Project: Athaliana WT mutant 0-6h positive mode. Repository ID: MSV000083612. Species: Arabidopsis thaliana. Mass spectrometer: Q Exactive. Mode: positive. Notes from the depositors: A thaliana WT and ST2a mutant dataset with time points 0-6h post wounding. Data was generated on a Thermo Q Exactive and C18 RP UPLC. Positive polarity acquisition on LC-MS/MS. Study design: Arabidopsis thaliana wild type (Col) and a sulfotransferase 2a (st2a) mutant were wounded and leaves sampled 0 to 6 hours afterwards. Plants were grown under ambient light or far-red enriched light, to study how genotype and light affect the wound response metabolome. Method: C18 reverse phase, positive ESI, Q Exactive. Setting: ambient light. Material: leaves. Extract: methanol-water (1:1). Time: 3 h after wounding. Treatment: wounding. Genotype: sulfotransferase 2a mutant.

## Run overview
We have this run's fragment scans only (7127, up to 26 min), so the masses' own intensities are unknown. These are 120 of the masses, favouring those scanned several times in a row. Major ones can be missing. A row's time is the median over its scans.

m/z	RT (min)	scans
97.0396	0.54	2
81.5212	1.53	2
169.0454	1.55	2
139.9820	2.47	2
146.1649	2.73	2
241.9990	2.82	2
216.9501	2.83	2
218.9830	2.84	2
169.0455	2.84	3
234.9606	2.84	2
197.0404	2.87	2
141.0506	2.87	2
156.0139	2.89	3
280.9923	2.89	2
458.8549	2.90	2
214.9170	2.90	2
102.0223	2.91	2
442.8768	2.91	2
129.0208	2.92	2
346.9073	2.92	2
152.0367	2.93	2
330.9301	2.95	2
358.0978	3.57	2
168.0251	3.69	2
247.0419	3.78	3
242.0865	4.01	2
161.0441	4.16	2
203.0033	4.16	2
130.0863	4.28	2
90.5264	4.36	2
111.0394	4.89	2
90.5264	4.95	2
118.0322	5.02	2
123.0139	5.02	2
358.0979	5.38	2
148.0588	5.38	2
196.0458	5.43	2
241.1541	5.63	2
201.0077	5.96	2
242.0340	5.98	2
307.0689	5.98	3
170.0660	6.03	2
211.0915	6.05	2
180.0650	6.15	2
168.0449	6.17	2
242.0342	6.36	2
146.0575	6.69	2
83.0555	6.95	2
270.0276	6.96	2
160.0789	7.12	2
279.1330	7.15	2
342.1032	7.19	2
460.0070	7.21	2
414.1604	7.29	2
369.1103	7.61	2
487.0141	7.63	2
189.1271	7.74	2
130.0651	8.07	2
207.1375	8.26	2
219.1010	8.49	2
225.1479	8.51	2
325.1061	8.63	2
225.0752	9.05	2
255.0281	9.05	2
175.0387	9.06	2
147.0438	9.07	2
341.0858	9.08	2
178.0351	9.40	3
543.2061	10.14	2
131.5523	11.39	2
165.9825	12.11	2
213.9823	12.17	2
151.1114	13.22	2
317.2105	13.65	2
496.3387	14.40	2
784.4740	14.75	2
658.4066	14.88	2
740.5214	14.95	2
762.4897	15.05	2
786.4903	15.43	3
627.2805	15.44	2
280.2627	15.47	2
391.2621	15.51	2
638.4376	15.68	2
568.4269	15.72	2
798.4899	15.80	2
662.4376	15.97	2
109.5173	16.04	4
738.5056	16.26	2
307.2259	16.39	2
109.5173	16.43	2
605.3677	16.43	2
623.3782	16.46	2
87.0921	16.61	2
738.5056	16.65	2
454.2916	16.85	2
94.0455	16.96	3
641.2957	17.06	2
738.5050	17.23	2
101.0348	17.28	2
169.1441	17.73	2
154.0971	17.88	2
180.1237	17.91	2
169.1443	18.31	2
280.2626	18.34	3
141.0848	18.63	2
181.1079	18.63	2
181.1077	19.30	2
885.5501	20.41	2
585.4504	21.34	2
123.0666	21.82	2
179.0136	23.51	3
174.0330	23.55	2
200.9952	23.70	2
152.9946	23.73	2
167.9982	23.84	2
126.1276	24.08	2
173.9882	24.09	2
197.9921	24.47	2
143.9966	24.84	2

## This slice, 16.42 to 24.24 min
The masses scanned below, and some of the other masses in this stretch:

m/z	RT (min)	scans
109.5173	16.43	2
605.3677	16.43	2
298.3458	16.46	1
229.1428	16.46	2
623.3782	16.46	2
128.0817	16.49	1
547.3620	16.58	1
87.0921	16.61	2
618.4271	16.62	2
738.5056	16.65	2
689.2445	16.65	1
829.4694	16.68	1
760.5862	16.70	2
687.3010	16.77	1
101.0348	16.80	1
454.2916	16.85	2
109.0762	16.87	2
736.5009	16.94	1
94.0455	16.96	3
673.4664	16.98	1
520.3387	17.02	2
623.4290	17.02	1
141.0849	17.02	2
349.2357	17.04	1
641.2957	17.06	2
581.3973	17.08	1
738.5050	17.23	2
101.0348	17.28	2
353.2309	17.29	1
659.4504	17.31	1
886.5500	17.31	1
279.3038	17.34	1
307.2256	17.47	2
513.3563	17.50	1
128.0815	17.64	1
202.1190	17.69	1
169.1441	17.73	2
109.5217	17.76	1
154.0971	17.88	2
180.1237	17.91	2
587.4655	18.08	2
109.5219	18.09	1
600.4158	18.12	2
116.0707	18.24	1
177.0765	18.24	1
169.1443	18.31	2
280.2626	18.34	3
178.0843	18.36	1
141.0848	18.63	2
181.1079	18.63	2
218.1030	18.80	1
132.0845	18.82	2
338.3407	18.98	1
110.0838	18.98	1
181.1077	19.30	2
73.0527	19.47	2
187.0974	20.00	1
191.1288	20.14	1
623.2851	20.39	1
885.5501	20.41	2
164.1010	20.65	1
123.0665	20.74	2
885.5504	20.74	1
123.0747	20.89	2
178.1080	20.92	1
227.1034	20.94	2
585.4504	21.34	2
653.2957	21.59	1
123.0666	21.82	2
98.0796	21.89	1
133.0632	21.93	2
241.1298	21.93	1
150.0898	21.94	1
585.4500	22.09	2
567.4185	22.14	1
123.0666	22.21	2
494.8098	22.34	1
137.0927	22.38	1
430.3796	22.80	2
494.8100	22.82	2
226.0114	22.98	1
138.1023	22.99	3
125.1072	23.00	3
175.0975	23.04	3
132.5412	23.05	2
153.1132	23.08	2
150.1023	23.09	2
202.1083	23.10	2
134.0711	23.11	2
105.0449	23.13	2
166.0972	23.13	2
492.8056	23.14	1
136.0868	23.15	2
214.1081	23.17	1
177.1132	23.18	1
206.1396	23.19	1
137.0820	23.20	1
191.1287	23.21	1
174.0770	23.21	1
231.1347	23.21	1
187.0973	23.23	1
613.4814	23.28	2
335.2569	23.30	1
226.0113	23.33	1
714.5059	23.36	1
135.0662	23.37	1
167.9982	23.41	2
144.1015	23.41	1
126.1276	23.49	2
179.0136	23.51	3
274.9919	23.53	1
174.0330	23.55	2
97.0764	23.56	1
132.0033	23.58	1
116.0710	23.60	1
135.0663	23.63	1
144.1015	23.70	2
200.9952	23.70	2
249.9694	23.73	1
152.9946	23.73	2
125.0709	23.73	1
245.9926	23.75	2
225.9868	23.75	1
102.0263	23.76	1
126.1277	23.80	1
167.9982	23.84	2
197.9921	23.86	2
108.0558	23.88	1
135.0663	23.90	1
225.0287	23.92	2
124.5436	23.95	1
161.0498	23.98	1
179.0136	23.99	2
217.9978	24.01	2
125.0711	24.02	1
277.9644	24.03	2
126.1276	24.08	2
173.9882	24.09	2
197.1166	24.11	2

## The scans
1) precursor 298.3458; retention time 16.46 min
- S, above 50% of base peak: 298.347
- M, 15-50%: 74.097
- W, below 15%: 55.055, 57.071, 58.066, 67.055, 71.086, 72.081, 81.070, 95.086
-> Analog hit: cetrimonium | CCCCCCCCCCCCCCCC[N+](C)(C)C | [M]+ | delta +14.0157 | +CH2. Ion formula C20H44N+. Likely change: one more CH2 (methylated form or homolog). The scaffold is a hypothesis.
Peaks:
- 55.055 C4H7+
- 57.071 C4H9+
- 58.066 C3H8N+
- 71.086 C5H11+
- 72.081 C4H10N+
- 74.097 C4H12N+
- 298.347 C20H44N+ precursor

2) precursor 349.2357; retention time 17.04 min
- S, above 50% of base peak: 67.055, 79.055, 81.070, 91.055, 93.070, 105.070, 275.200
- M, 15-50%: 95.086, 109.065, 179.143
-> Composition C21H33O4+; not identified further.
Peaks:
- 67.055 C5H7+
- 79.055 C6H7+
- 81.070 C6H9+
- 91.055 C7H7+
- 93.070 C7H9+
- 95.086 C7H11+
- 105.070 C8H9+
- 109.065 C7H9O+
- 179.143 C12H19O+

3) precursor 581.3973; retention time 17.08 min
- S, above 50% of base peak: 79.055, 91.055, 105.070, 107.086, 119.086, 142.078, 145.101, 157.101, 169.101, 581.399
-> Best ion formula, uncertain: C40H53O3+. This ion alone may not settle the call.
Peaks:
- 79.055 C6H7+
- 91.055 C7H7+
- 105.070 C8H9+
- 107.086 C8H11+
- 119.086 C9H11+
- 142.078 C11H10+•
- 145.101 C11H13+
- 157.101 C12H13+
- 169.101 C13H13+
- 581.399 C40H53O3+ precursor

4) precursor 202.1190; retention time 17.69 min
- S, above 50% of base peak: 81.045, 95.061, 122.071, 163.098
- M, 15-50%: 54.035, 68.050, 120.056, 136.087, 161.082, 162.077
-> Small ions: 136.087 C7H10N3+, 95.061 C5H7N2+, 81.045 C4H5N2+, 68.050 C4H6N+, 54.035 C3H4N+. No confident formula. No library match.

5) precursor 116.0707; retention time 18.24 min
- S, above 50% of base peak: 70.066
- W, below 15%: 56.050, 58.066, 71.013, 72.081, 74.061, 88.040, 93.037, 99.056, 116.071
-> Ion C5H10NO2+, likely [M+H]+ of C5H9NO2; structure open. Likely class: Carboxylic acids and derivatives.
Peaks:
- 56.050 C3H6N+ (loss of C2H4O2)
- 58.066 C3H8N+ (loss of C2H2O2)
- 70.066 C4H8N+ (loss of CH2O2)
- 71.013 C3H3O2+ (loss of C2H7N)
- 72.081 C4H10N+ (loss of CO2)
- 74.061 C3H8NO+ (loss of C2H2O)
- 88.040 C3H6NO2+ (loss of C2H4)
- 116.071 C5H10NO2+ precursor
Chance of each structure for C5H9NO2 [M+H]+:
- Proline, O=C(O)C1CCCN1: 37%
- other: 63%

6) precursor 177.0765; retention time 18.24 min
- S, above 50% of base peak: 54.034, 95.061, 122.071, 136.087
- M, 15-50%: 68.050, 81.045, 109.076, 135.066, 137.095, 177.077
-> Composition C8H9N4O+; not identified further.
Peaks:
- 54.034 C3H4N+
- 68.050 C4H6N+
- 81.045 C4H5N2+ (loss of C4H4N2O)
- 95.061 C5H7N2+ (loss of C3H2N2O)
- 109.076 C6H9N2+ (loss of C2N2O)
- 122.071 C6H8N3+ (loss of C2HNO)
- 135.066 C6H7N4+ (loss of C2H2O)
- 177.077 C8H9N4O+ precursor

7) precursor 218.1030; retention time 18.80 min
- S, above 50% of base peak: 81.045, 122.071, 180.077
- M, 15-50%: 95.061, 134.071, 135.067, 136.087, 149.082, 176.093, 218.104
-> Best ion formula, uncertain: C10H12N5O+. This ion alone may not settle the call.
Peaks:
- 81.045 C4H5N2+
- 95.061 C5H7N2+
- 122.071 C6H8N3+ (loss of C4H4N2O)
- 134.071 C7H8N3+ (loss of C3H4N2O)
- 135.067 C6H7N4+ (loss of C4H5NO)
- 136.087 C7H10N3+ (loss of C3H2N2O)
- 149.082 C7H9N4+ (loss of C3H3NO)
- 176.093 C8H10N5+ (loss of C2H2O)
- 218.104 C10H12N5O+ precursor

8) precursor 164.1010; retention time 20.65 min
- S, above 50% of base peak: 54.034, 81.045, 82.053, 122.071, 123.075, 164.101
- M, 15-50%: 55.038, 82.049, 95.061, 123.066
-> Composition C8H11N4+; not identified further. What was isolated is the M+1 isotope of that ion.

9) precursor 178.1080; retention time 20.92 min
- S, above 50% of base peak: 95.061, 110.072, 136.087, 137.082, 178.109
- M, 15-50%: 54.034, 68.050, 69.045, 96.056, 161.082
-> Neutral losses: NH3 to 161.082. Formula candidates: C8H12N5+ 0.89. Top candidate: [M+H]+ of C8H11N5. Under C8H12N5+: assigned ions: 161.082 C8H9N4+, 137.082 C6H9N4+, 136.087 C7H10N3+, 110.072 C5H8N3+, 96.056 C4H6N3+, 95.061 C5H7N2+, 69.045 C3H5N2+, 68.050 C4H6N+, 54.034 C3H4N+. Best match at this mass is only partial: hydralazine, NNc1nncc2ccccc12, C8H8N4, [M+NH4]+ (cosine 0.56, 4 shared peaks). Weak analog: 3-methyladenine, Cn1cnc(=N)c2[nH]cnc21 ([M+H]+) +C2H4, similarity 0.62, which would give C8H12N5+.

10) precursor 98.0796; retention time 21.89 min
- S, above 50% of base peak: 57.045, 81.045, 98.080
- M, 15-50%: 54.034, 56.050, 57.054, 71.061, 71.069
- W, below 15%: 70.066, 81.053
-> Neutral losses: NH3 to 81.053, HCN to 71.069. No confident formula. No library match.

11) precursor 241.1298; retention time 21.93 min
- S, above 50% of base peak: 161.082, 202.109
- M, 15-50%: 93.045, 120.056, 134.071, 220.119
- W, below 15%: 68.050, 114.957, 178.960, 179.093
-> Small ions: 134.071 C7H8N3+, 120.056 C6H6N3+, 93.045 C5H5N2+, 68.050 C4H6N+. No confident formula. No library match.

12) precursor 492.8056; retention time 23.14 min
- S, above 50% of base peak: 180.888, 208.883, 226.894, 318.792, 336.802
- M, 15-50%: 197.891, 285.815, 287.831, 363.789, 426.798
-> Reads as inorganic or metal-containing ion.

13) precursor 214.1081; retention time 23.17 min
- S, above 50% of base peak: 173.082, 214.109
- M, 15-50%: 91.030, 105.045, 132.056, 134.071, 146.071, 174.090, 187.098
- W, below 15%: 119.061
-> Composition C11H12N5+; not identified further.
Peaks:
- 91.030 C5H3N2+
- 105.045 C6H5N2+
- 119.061 C7H7N2+ (loss of C4H5N3)
- 132.056 C7H6N3+ (loss of C4H6N2)
- 134.071 C7H8N3+ (loss of C4H4N2)
- 146.071 C8H8N3+ (loss of C3H4N2)
- 173.082 C9H9N4+ (loss of C2H3N)
- 174.090 C9H10N4+•
- 187.098 C10H11N4+ (loss of HCN)
- 214.109 C11H12N5+ precursor

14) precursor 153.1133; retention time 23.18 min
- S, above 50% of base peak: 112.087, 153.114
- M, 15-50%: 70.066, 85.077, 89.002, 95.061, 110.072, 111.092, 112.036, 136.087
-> Composition C7H13N4+; not identified further.
Peaks:
- 70.066 C4H8N+ (loss of C3H5N3)
- 85.077 C4H9N2+ (loss of C3H4N2)
- 95.061 C5H7N2+ (loss of C2H6N2)
- 110.072 C5H8N3+ (loss of C2H5N)
- 111.092 C6H11N2+ (loss of CH2N2)
- 112.087 C5H10N3+ (loss of C2H3N)
- 136.087 C7H10N3+ (loss of NH3)
- 153.114 C7H13N4+ precursor

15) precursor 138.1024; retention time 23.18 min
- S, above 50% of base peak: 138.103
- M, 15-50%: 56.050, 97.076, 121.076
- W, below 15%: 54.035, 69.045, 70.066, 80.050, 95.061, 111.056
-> Composition C7H12N3+; not identified further.
Peaks:
- 54.035 C3H4N+ (loss of C4H8N2)
- 56.050 C3H6N+ (loss of C4H6N2)
- 69.045 C3H5N2+ (loss of C4H7N)
- 70.066 C4H8N+ (loss of C3H4N2)
- 80.050 C5H6N+ (loss of C2H6N2)
- 95.061 C5H7N2+ (loss of C2H5N)
- 97.076 C5H9N2+ (loss of C2H3N)
- 121.076 C7H9N2+ (loss of NH3)
- 138.103 C7H12N3+ precursor

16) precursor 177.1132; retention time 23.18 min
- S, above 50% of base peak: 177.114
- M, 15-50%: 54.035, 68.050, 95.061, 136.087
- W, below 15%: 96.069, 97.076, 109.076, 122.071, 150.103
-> Composition C9H13N4+; not identified further.
Peaks:
- 54.035 C3H4N+
- 68.050 C4H6N+
- 95.061 C5H7N2+ (loss of C4H6N2)
- 97.076 C5H9N2+ (loss of C4H4N2)
- 109.076 C6H9N2+ (loss of C3H4N2)
- 122.071 C6H8N3+ (loss of C3H5N)
- 136.087 C7H10N3+ (loss of C2H3N)
- 150.103 C8H12N3+ (loss of HCN)
- 177.114 C9H13N4+ precursor

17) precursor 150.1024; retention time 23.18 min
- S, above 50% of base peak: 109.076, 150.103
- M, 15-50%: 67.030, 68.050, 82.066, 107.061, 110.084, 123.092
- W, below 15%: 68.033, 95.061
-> Composition C8H12N3+; not identified further.
Peaks:
- 67.030 C3H3N2+ (loss of C5H9N)
- 68.050 C4H6N+ (loss of C4H6N2)
- 82.066 C5H8N+ (loss of C3H4N2)
- 95.061 C5H7N2+ (loss of C3H5N)
- 107.061 C6H7N2+ (loss of C2H5N)
- 109.076 C6H9N2+ (loss of C2H3N)
- 123.092 C7H11N2+ (loss of HCN)
- 150.103 C8H12N3+ precursor

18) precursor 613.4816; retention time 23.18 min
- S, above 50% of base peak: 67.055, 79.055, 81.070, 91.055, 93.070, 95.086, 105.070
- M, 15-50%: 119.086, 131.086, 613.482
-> Ion C39H65O5+, likely [M+H]+ of C39H64O5; structure open. Likely class: Glycerolipids.
Peaks:
- 67.055 C5H7+
- 79.055 C6H7+
- 81.070 C6H9+
- 91.055 C7H7+
- 93.070 C7H9+
- 95.086 C7H11+
- 105.070 C8H9+
- 119.086 C9H11+
- 131.086 C10H11+
- 613.482 C39H65O5+ precursor

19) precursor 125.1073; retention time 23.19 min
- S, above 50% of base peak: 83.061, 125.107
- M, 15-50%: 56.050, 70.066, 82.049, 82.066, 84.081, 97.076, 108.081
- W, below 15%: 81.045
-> Composition C7H13N2+; not identified further.
Peaks:
- 56.050 C3H6N+ (loss of C4H7N)
- 70.066 C4H8N+ (loss of C3H5N)
- 81.045 C4H5N2+ (loss of C3H8)
- 82.066 C5H8N+ (loss of C2H5N)
- 83.061 C4H7N2+ (loss of C3H6)
- 84.081 C5H10N+ (loss of C2H3N)
- 97.076 C5H9N2+ (loss of C2H4)
- 108.081 C7H10N+ (loss of NH3)
- 125.107 C7H13N2+ precursor

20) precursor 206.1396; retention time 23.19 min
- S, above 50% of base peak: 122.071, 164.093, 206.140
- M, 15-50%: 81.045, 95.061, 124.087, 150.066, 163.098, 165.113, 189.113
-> Best ion formula, uncertain: C10H16N5+.
Peaks:
- 81.045 C4H5N2+
- 95.061 C5H7N2+
- 122.071 C6H8N3+ (loss of C4H8N2)
- 124.087 C6H10N3+ (loss of C4H6N2)
- 163.098 C8H11N4+ (loss of C2H5N)
- 164.093 C7H10N5+ (loss of C3H6)
- 165.113 C8H13N4+ (loss of C2H3N)
- 189.113 C10H13N4+ (loss of NH3)
- 206.140 C10H16N5+ precursor

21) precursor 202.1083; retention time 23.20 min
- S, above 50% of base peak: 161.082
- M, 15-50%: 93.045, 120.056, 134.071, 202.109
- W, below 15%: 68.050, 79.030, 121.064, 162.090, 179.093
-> Composition C10H12N5+; not identified further.
Peaks:
- 68.050 C4H6N+
- 79.030 C4H3N2+
- 93.045 C5H5N2+
- 120.056 C6H6N3+ (loss of C4H6N2)
- 134.071 C7H8N3+ (loss of C3H4N2)
- 161.082 C8H9N4+ (loss of C2H3N)
- 202.109 C10H12N5+ precursor

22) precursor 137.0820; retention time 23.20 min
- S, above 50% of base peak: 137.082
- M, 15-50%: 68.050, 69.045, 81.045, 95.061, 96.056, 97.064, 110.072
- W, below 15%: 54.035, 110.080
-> Composition C6H9N4+; not identified further.
Peaks:
- 54.035 C3H4N+ (loss of C3H5N3)
- 68.050 C4H6N+ (loss of C2H3N3)
- 69.045 C3H5N2+ (loss of C3H4N2)
- 81.045 C4H5N2+ (loss of C2H4N2)
- 95.061 C5H7N2+ (loss of CH2N2)
- 96.056 C4H6N3+ (loss of C2H3N)
- 110.072 C5H8N3+ (loss of HCN)
- 137.082 C6H9N4+ precursor

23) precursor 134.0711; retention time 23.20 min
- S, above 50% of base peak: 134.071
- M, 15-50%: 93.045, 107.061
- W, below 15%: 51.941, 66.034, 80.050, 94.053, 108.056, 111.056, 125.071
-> Composition C7H8N3+; not identified further.
Peaks:
- 66.034 C4H4N+ (loss of C3H4N2)
- 80.050 C5H6N+ (loss of C2H2N2)
- 93.045 C5H5N2+ (loss of C2H3N)
- 94.053 C5H6N2+•
- 107.061 C6H7N2+ (loss of HCN)
- 108.056 C5H6N3+ (loss of C2H2)
- 134.071 C7H8N3+ precursor

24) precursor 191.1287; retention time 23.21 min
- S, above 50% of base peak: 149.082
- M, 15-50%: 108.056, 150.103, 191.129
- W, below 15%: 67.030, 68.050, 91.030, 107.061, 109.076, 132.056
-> Composition C10H15N4+; not identified further.
Peaks:
- 67.030 C3H3N2+
- 68.050 C4H6N+
- 91.030 C5H3N2+
- 107.061 C6H7N2+ (loss of C4H8N2)
- 108.056 C5H6N3+ (loss of C5H9N)
- 109.076 C6H9N2+ (loss of C4H6N2)
- 132.056 C7H6N3+ (loss of C3H9N)
- 149.082 C7H9N4+ (loss of C3H6)
- 150.103 C8H12N3+ (loss of C2H3N)
- 191.129 C10H15N4+ precursor

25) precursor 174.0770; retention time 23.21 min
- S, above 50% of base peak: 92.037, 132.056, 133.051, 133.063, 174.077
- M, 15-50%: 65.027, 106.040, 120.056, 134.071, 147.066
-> Composition C8H8N5+; not identified further.
Peaks:
- 65.027 C4H3N+•
- 92.037 C5H4N2+•
- 106.040 C5H4N3+ (loss of C3H4N2)
- 120.056 C6H6N3+ (loss of C2H2N2)
- 132.056 C7H6N3+ (loss of CH2N2)
- 133.051 C6H5N4+ (loss of C2H3N)
- 133.063 C7H7N3+•
- 134.071 C7H8N3+ (loss of CN2)
- 147.066 C7H7N4+ (loss of HCN)
- 174.077 C8H8N5+ precursor

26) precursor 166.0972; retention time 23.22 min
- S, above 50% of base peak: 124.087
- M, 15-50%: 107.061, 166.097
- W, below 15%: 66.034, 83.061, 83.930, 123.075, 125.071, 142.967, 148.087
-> Composition C8H12N3O+; not identified further.
Peaks:
- 66.034 C4H4N+
- 83.061 C4H7N2+ (loss of C4H5NO)
- 107.061 C6H7N2+ (loss of C2H5NO)
- 124.087 C6H10N3+ (loss of C2H2O)
- 166.097 C8H12N3O+ precursor

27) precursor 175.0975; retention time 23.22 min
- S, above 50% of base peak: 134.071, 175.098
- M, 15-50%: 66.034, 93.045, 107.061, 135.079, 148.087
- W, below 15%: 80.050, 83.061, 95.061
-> Composition C9H11N4+; not identified further.
Peaks:
- 66.034 C4H4N+
- 80.050 C5H6N+ (loss of C4H5N3)
- 83.061 C4H7N2+ (loss of C5H4N2)
- 93.045 C5H5N2+ (loss of C4H6N2)
- 95.061 C5H7N2+ (loss of C4H4N2)
- 107.061 C6H7N2+ (loss of C3H4N2)
- 134.071 C7H8N3+ (loss of C2H3N)
- 135.079 C7H9N3+•
- 148.087 C8H10N3+ (loss of HCN)
- 175.098 C9H11N4+ precursor

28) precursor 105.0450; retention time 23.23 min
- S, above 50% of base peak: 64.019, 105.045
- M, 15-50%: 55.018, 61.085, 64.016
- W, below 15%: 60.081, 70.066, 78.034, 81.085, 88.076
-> Composition C6H5N2+; not identified further. May be an in-source fragment.
Peaks:
- 64.019 C4H2N+ (loss of C2H3N)
- 78.034 C5H4N+ (loss of HCN)
- 105.045 C6H5N2+ precursor

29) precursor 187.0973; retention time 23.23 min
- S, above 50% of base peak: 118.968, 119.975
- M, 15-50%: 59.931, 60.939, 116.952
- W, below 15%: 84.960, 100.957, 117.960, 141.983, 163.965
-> Reads as inorganic or metal-containing ion.

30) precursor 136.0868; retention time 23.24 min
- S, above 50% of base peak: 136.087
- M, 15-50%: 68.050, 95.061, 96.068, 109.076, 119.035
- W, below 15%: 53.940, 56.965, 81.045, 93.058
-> Composition C7H10N3+; not identified further.
Peaks:
- 68.050 C4H6N+ (loss of C3H4N2)
- 81.045 C4H5N2+ (loss of C3H5N)
- 93.058 C6H7N+•
- 95.061 C5H7N2+ (loss of C2H3N)
- 109.076 C6H9N2+ (loss of HCN)
- 136.087 C7H10N3+ precursor

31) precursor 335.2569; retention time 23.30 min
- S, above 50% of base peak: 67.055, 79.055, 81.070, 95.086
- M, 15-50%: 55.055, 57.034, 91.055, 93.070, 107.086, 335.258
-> Composition C21H35O3+; not identified further.
Peaks:
- 55.055 C4H7+
- 57.034 C3H5O+
- 67.055 C5H7+
- 79.055 C6H7+
- 81.070 C6H9+
- 91.055 C7H7+
- 93.070 C7H9+
- 95.086 C7H11+
- 107.086 C8H11+
- 335.258 C21H35O3+ precursor

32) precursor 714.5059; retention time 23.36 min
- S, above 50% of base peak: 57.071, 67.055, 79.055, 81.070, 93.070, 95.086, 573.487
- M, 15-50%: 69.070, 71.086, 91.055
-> Lipid: PE 34:3 (C39H72NO8P, [M+H]+). Sum composition; the individual chains are not resolved.
Peaks:
- 57.071 C4H9+
- 67.055 C5H7+
- 69.070 C5H9+
- 71.086 C5H11+
- 79.055 C6H7+
- 81.070 C6H9+
- 91.055 C7H7+
- 93.070 C7H9+
- 95.086 C7H11+
- 573.487 C37H65O4+

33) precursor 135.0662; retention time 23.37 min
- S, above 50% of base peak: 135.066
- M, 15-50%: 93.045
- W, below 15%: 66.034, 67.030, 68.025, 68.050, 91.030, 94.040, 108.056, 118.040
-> Ion C6H7N4+, likely [M+H]+ of C6H6N4; structure open.
Peaks:
- 66.034 C4H4N+ (loss of C2H3N3)
- 67.030 C3H3N2+ (loss of C3H4N2)
- 68.050 C4H6N+ (loss of C2HN3)
- 91.030 C5H3N2+ (loss of CH4N2)
- 93.045 C5H5N2+ (loss of CH2N2)
- 94.040 C4H4N3+ (loss of C2H3N)
- 108.056 C5H6N3+ (loss of HCN)
- 118.040 C6H4N3+ (loss of NH3)
- 135.066 C6H7N4+ precursor
Chance of each structure for C6H6N4 [M+H]+:
- (4-methylpyrimidin-2-yl)cyanamide, Cc1ccnc(NC#N)n1: 13%
- 2,5-dimethylimidazo[4,5-d]imidazole, CC1=NC2=NC(C)=NC2=N1: 4%
- other: 83%

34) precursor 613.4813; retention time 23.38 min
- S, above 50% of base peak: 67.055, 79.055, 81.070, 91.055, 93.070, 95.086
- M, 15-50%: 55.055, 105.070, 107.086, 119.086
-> Composition C39H65O5+; not identified further. Likely class: Glycerolipids.
Peaks:
- 55.055 C4H7+
- 67.055 C5H7+
- 79.055 C6H7+
- 81.070 C6H9+
- 91.055 C7H7+
- 93.070 C7H9+
- 95.086 C7H11+
- 105.070 C8H9+
- 107.086 C8H11+
- 119.086 C9H11+

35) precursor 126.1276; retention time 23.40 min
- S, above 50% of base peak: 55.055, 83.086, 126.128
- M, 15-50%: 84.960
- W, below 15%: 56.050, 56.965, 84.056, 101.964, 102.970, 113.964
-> Composition C8H16N+; not identified further.
Peaks:
- 55.055 C4H7+ (loss of C4H9N)
- 56.050 C3H6N+ (loss of C5H10)
- 83.086 C6H11+ (loss of C2H5N)
- 126.128 C8H16N+ precursor

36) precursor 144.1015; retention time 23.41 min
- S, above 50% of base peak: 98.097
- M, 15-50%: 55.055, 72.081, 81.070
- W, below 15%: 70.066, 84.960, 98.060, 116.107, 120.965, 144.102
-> Composition C7H14NO2+; not identified further.
Peaks:
- 55.055 C4H7+ (loss of C3H7NO2)
- 70.066 C4H8N+ (loss of C3H6O2)
- 72.081 C4H10N+ (loss of C3H4O2)
- 81.070 C6H9+ (loss of CH5NO2)
- 98.060 C5H8NO+ (loss of C2H6O)
- 98.097 C6H12N+ (loss of CH2O2)
- 116.107 C6H14NO+ (loss of CO)
- 144.102 C7H14NO2+ precursor

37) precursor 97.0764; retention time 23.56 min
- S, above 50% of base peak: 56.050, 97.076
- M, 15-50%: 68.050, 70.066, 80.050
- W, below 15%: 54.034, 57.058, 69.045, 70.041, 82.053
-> Composition C5H9N2+; not identified further.
Peaks:
- 56.050 C3H6N+ (loss of C2H3N)
- 68.050 C4H6N+ (loss of CH3N)
- 69.045 C3H5N2+ (loss of C2H4)
- 70.066 C4H8N+ (loss of HCN)
- 80.050 C5H6N+ (loss of NH3)
- 97.076 C5H9N2+ precursor

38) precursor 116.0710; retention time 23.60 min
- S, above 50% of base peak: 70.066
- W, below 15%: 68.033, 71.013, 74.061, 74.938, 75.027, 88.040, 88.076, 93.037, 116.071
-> Ion C5H10NO2+, likely [M+H]+ of C5H9NO2; structure open. Likely class: Carboxylic acids and derivatives.
Peaks:
- 70.066 C4H8N+ (loss of CH2O2)
- 71.013 C3H3O2+ (loss of C2H7N)
- 74.061 C3H8NO+ (loss of C2H2O)
- 88.040 C3H6NO2+ (loss of C2H4)
- 88.076 C4H10NO+ (loss of CO)
- 116.071 C5H10NO2+ precursor

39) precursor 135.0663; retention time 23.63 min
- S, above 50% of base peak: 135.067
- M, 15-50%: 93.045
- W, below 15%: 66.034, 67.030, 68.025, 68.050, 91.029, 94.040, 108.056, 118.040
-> Ion C6H7N4+, likely [M+H]+ of C6H6N4; structure open.
Peaks:
- 66.034 C4H4N+ (loss of C2H3N3)
- 67.030 C3H3N2+ (loss of C3H4N2)
- 68.050 C4H6N+ (loss of C2HN3)
- 91.029 C5H3N2+ (loss of CH4N2)
- 93.045 C5H5N2+ (loss of CH2N2)
- 94.040 C4H4N3+ (loss of C2H3N)
- 108.056 C5H6N3+ (loss of HCN)
- 118.040 C6H4N3+ (loss of NH3)
- 135.067 C6H7N4+ precursor
Chance of each structure for C6H6N4 [M+H]+:
- (4-methylpyrimidin-2-yl)cyanamide, Cc1ccnc(NC#N)n1: 13%
- 2,5-dimethylimidazo[4,5-d]imidazole, CC1=NC2=NC(C)=NC2=N1: 4%
- other: 83%

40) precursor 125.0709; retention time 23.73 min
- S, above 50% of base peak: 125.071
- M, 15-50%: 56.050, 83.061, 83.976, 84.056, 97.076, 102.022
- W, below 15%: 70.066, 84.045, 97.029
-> Composition C6H9N2O+; not identified further.
Peaks:
- 56.050 C3H6N+ (loss of C3H3NO)
- 70.066 C4H8N+ (loss of C2HNO)
- 83.061 C4H7N2+ (loss of C2H2O)
- 84.045 C4H6NO+ (loss of C2H3N)
- 97.076 C5H9N2+ (loss of CO)
- 125.071 C6H9N2O+ precursor

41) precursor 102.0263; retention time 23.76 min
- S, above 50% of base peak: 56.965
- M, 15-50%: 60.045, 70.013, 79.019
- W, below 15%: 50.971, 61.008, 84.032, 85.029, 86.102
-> No confident formula. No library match.

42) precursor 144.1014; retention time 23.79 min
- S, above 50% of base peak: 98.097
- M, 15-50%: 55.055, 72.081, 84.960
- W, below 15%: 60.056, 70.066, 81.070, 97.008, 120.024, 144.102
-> Composition C7H14NO2+; not identified further.
Peaks:
- 55.055 C4H7+ (loss of C3H7NO2)
- 70.066 C4H8N+ (loss of C3H6O2)
- 72.081 C4H10N+ (loss of C3H4O2)
- 81.070 C6H9+ (loss of CH5NO2)
- 98.097 C6H12N+ (loss of CH2O2)
- 144.102 C7H14NO2+ precursor

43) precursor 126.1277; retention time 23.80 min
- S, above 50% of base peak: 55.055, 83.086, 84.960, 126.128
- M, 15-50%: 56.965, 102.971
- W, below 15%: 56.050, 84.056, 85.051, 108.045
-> Composition C8H16N+; not identified further.
Peaks:
- 55.055 C4H7+ (loss of C4H9N)
- 56.050 C3H6N+ (loss of C5H10)
- 83.086 C6H11+ (loss of C2H5N)
- 126.128 C8H16N+ precursor

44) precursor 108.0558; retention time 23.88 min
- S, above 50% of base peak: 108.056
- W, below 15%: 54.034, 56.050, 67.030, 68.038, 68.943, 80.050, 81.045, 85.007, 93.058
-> Best ion formula, uncertain: C5H6N3+.
Peaks:
- 54.034 C3H4N+ (loss of C2H2N2)
- 67.030 C3H3N2+ (loss of C2H3N)
- 81.045 C4H5N2+ (loss of HCN)
- 108.056 C5H6N3+ precursor

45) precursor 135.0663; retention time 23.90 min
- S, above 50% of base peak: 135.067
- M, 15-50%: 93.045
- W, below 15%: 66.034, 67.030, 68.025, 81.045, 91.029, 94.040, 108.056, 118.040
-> Ion C6H7N4+, likely [M+H]+ of C6H6N4; structure open.
Peaks:
- 66.034 C4H4N+ (loss of C2H3N3)
- 67.030 C3H3N2+ (loss of C3H4N2)
- 81.045 C4H5N2+ (loss of C2H2N2)
- 91.029 C5H3N2+ (loss of CH4N2)
- 93.045 C5H5N2+ (loss of CH2N2)
- 94.040 C4H4N3+ (loss of C2H3N)
- 108.056 C5H6N3+ (loss of HCN)
- 118.040 C6H4N3+ (loss of NH3)
- 135.067 C6H7N4+ precursor
Chance of each structure for C6H6N4 [M+H]+:
- (4-methylpyrimidin-2-yl)cyanamide, Cc1ccnc(NC#N)n1: 13%
- 2,5-dimethylimidazo[4,5-d]imidazole, CC1=NC2=NC(C)=NC2=N1: 4%
- other: 83%

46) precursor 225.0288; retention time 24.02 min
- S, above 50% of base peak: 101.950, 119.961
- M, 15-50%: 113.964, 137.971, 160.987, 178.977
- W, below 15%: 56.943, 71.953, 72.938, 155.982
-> Reads as inorganic or metal-containing ion.

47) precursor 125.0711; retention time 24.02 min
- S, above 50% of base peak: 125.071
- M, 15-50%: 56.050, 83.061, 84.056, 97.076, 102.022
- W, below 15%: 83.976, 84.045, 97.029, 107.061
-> Composition C6H9N2O+; not identified further.
Peaks:
- 56.050 C3H6N+ (loss of C3H3NO)
- 83.061 C4H7N2+ (loss of C2H2O)
- 84.045 C4H6NO+ (loss of C2H3N)
- 97.076 C5H9N2+ (loss of CO)
- 107.061 C6H7N2+ (loss of H2O)
- 125.071 C6H9N2O+ precursor

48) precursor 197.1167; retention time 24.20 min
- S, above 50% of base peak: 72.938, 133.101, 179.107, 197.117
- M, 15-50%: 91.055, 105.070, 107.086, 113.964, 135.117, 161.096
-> Ion C11H17O3+, likely [M+H]+ of C11H16O3; structure open.
Peaks:
- 91.055 C7H7+
- 105.070 C8H9+ (loss of C3H8O3)
- 107.086 C8H11+ (loss of C3H6O3)
- 133.101 C10H13+ (loss of CH2O2 + H2O)
- 135.117 C10H15+ (loss of CH2O3)
- 161.096 C11H13O+ (loss of 2 H2O)
- 179.107 C11H15O2+ (loss of H2O)
- 197.117 C11H17O3+ precursor
Chance of each structure for C11H16O3 [M+H]+:
- Loliolide, CC1(C)CC(O)CC2(C)OC(=O)C=C12: 21%
- 2-hydroxy-8-methyl-10-oxatricyclo[5.4.0.04,8]undecan-9-one, CC12C(=O)OCC3C(O)CC1CCC32: 8%
- 8-hydroxy-5,5-dimethyl-4-oxatricyclo[5.2.1.02,6]decan-3-one, CC1(C)OC(=O)C2C3CC(O)C(C3)C21: 7%
- 1-hydroxy-8-methyl-4-oxatricyclo[4.3.1.13,8]undecan-5-one, CC12CC3CC(O)(CC(C1)C(=O)O3)C2: 3%
- other: 61%

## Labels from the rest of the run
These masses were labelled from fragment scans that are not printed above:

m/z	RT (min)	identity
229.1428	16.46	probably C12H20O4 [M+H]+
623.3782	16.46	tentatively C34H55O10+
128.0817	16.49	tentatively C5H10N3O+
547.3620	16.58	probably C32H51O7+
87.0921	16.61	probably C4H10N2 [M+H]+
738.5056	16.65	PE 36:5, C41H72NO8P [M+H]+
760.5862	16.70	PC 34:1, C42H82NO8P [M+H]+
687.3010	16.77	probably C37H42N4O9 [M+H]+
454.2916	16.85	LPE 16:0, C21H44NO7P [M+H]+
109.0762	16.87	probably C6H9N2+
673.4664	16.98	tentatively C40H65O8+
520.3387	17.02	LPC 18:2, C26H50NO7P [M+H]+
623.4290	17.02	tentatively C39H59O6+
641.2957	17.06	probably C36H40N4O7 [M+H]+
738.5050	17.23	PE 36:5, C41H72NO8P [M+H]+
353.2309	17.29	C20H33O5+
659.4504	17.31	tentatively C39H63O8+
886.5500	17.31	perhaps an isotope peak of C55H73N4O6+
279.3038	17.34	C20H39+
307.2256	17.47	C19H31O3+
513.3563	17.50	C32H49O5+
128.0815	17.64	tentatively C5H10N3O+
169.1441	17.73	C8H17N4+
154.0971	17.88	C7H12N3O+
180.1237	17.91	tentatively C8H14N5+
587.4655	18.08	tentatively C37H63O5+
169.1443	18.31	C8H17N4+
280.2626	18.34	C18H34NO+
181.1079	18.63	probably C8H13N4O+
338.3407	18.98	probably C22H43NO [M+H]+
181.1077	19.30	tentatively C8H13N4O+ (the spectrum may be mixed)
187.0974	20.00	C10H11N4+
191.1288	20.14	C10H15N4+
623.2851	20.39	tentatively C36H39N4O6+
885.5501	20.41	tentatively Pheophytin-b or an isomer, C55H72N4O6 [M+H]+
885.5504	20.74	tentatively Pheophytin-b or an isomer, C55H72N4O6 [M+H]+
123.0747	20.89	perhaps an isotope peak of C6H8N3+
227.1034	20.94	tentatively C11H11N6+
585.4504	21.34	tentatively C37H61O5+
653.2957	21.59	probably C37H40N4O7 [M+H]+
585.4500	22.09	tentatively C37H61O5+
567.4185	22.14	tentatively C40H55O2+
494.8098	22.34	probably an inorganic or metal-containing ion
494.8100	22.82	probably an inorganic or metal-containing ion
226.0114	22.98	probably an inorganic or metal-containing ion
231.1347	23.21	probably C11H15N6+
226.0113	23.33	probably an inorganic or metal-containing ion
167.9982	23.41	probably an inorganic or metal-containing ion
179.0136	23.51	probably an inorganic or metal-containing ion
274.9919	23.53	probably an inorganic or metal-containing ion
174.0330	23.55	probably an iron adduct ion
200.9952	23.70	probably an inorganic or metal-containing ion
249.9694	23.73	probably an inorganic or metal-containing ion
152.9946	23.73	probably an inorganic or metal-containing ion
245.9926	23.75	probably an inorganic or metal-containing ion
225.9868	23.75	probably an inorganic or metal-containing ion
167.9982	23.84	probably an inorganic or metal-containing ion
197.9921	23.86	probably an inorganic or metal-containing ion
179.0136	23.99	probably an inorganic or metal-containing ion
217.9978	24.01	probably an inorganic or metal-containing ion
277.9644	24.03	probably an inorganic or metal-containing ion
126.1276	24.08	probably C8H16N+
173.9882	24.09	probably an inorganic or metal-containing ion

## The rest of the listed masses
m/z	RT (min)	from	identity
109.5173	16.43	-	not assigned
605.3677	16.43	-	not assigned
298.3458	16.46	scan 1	C20H44N+
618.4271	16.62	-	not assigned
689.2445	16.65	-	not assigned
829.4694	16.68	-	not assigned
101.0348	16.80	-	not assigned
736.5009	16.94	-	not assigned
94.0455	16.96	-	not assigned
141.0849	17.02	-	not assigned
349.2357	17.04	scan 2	C21H33O4+
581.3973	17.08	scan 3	tentatively C40H53O3+
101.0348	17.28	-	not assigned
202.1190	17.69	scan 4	not assigned
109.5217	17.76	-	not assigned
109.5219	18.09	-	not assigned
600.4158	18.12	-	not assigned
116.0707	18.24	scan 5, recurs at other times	probably C5H9NO2 [M+H]+ (perhaps background, or a peak's tail)
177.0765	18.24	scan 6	C8H9N4O+
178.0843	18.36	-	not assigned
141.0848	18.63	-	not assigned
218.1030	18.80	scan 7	tentatively C10H12N5O+
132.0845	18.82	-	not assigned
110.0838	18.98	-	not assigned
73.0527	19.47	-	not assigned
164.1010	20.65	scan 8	perhaps an isotope peak of C8H11N4+
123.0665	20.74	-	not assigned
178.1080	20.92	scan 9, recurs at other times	not assigned (perhaps background, or a peak's tail)
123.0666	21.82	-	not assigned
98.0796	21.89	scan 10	not assigned
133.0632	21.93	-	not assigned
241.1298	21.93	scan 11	not assigned
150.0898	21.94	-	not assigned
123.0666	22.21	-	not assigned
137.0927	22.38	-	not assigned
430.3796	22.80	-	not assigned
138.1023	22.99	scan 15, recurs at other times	C7H12N3+ (perhaps background, or a peak's tail)
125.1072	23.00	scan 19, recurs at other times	C7H13N2+ (perhaps background, or a peak's tail)
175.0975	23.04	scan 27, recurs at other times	C9H11N4+ (perhaps background, or a peak's tail)
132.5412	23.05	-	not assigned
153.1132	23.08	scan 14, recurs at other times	C7H13N4+ (perhaps background, or a peak's tail)
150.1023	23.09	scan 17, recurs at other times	C8H12N3+ (perhaps background, or a peak's tail)
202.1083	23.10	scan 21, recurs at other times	C10H12N5+ (perhaps background, or a peak's tail)
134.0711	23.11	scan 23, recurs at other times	C7H8N3+ (perhaps background, or a peak's tail)
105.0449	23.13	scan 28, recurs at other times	probably C6H5N2+ (perhaps background, or a peak's tail)
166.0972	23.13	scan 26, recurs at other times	C8H12N3O+ (perhaps background, or a peak's tail)
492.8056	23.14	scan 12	probably an inorganic or metal-containing ion
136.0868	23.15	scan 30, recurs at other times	C7H10N3+ (perhaps background, or a peak's tail)
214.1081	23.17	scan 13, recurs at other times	C11H12N5+ (perhaps background, or a peak's tail)
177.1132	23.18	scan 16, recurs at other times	C9H13N4+ (perhaps background, or a peak's tail)
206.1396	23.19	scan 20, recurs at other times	tentatively C10H16N5+ (perhaps background, or a peak's tail)
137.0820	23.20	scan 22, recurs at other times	C6H9N4+ (perhaps background, or a peak's tail)
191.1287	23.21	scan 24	C10H15N4+
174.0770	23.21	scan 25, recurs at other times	C8H8N5+ (perhaps background, or a peak's tail)
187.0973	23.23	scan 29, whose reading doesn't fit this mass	not assigned
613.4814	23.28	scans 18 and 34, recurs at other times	probably C39H64O5 [M+H]+ (perhaps background, or a peak's tail)
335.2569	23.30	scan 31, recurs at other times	C21H35O3+ (perhaps background, or a peak's tail)
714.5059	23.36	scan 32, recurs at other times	PE 34:3, C39H72NO8P [M+H]+ (perhaps background, or a peak's tail)
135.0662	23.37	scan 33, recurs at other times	probably C6H6N4 [M+H]+ (perhaps background, or a peak's tail)
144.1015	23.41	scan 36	C7H14NO2+
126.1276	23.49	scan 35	C8H16N+
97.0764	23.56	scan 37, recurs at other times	C5H9N2+ (perhaps background, or a peak's tail)
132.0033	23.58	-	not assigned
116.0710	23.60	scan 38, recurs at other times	probably C5H9NO2 [M+H]+ (perhaps background, or a peak's tail)
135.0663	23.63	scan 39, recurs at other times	probably C6H6N4 [M+H]+ (perhaps background, or a peak's tail)
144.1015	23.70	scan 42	C7H14NO2+
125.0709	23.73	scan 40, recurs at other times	C6H9N2O+ (perhaps background, or a peak's tail)
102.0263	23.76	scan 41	not assigned
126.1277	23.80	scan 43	C8H16N+
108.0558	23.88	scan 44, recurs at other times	tentatively C5H6N3+ (perhaps background, or a peak's tail)
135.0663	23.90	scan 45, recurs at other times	probably C6H6N4 [M+H]+ (perhaps background, or a peak's tail)
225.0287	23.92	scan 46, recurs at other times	probably an inorganic or metal-containing ion (perhaps background, or a peak's tail)
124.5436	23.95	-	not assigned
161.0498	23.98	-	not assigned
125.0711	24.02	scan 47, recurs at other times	C6H9N2O+ (perhaps background, or a peak's tail)
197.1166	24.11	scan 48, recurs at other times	probably C11H16O3 [M+H]+ (perhaps background, or a peak's tail)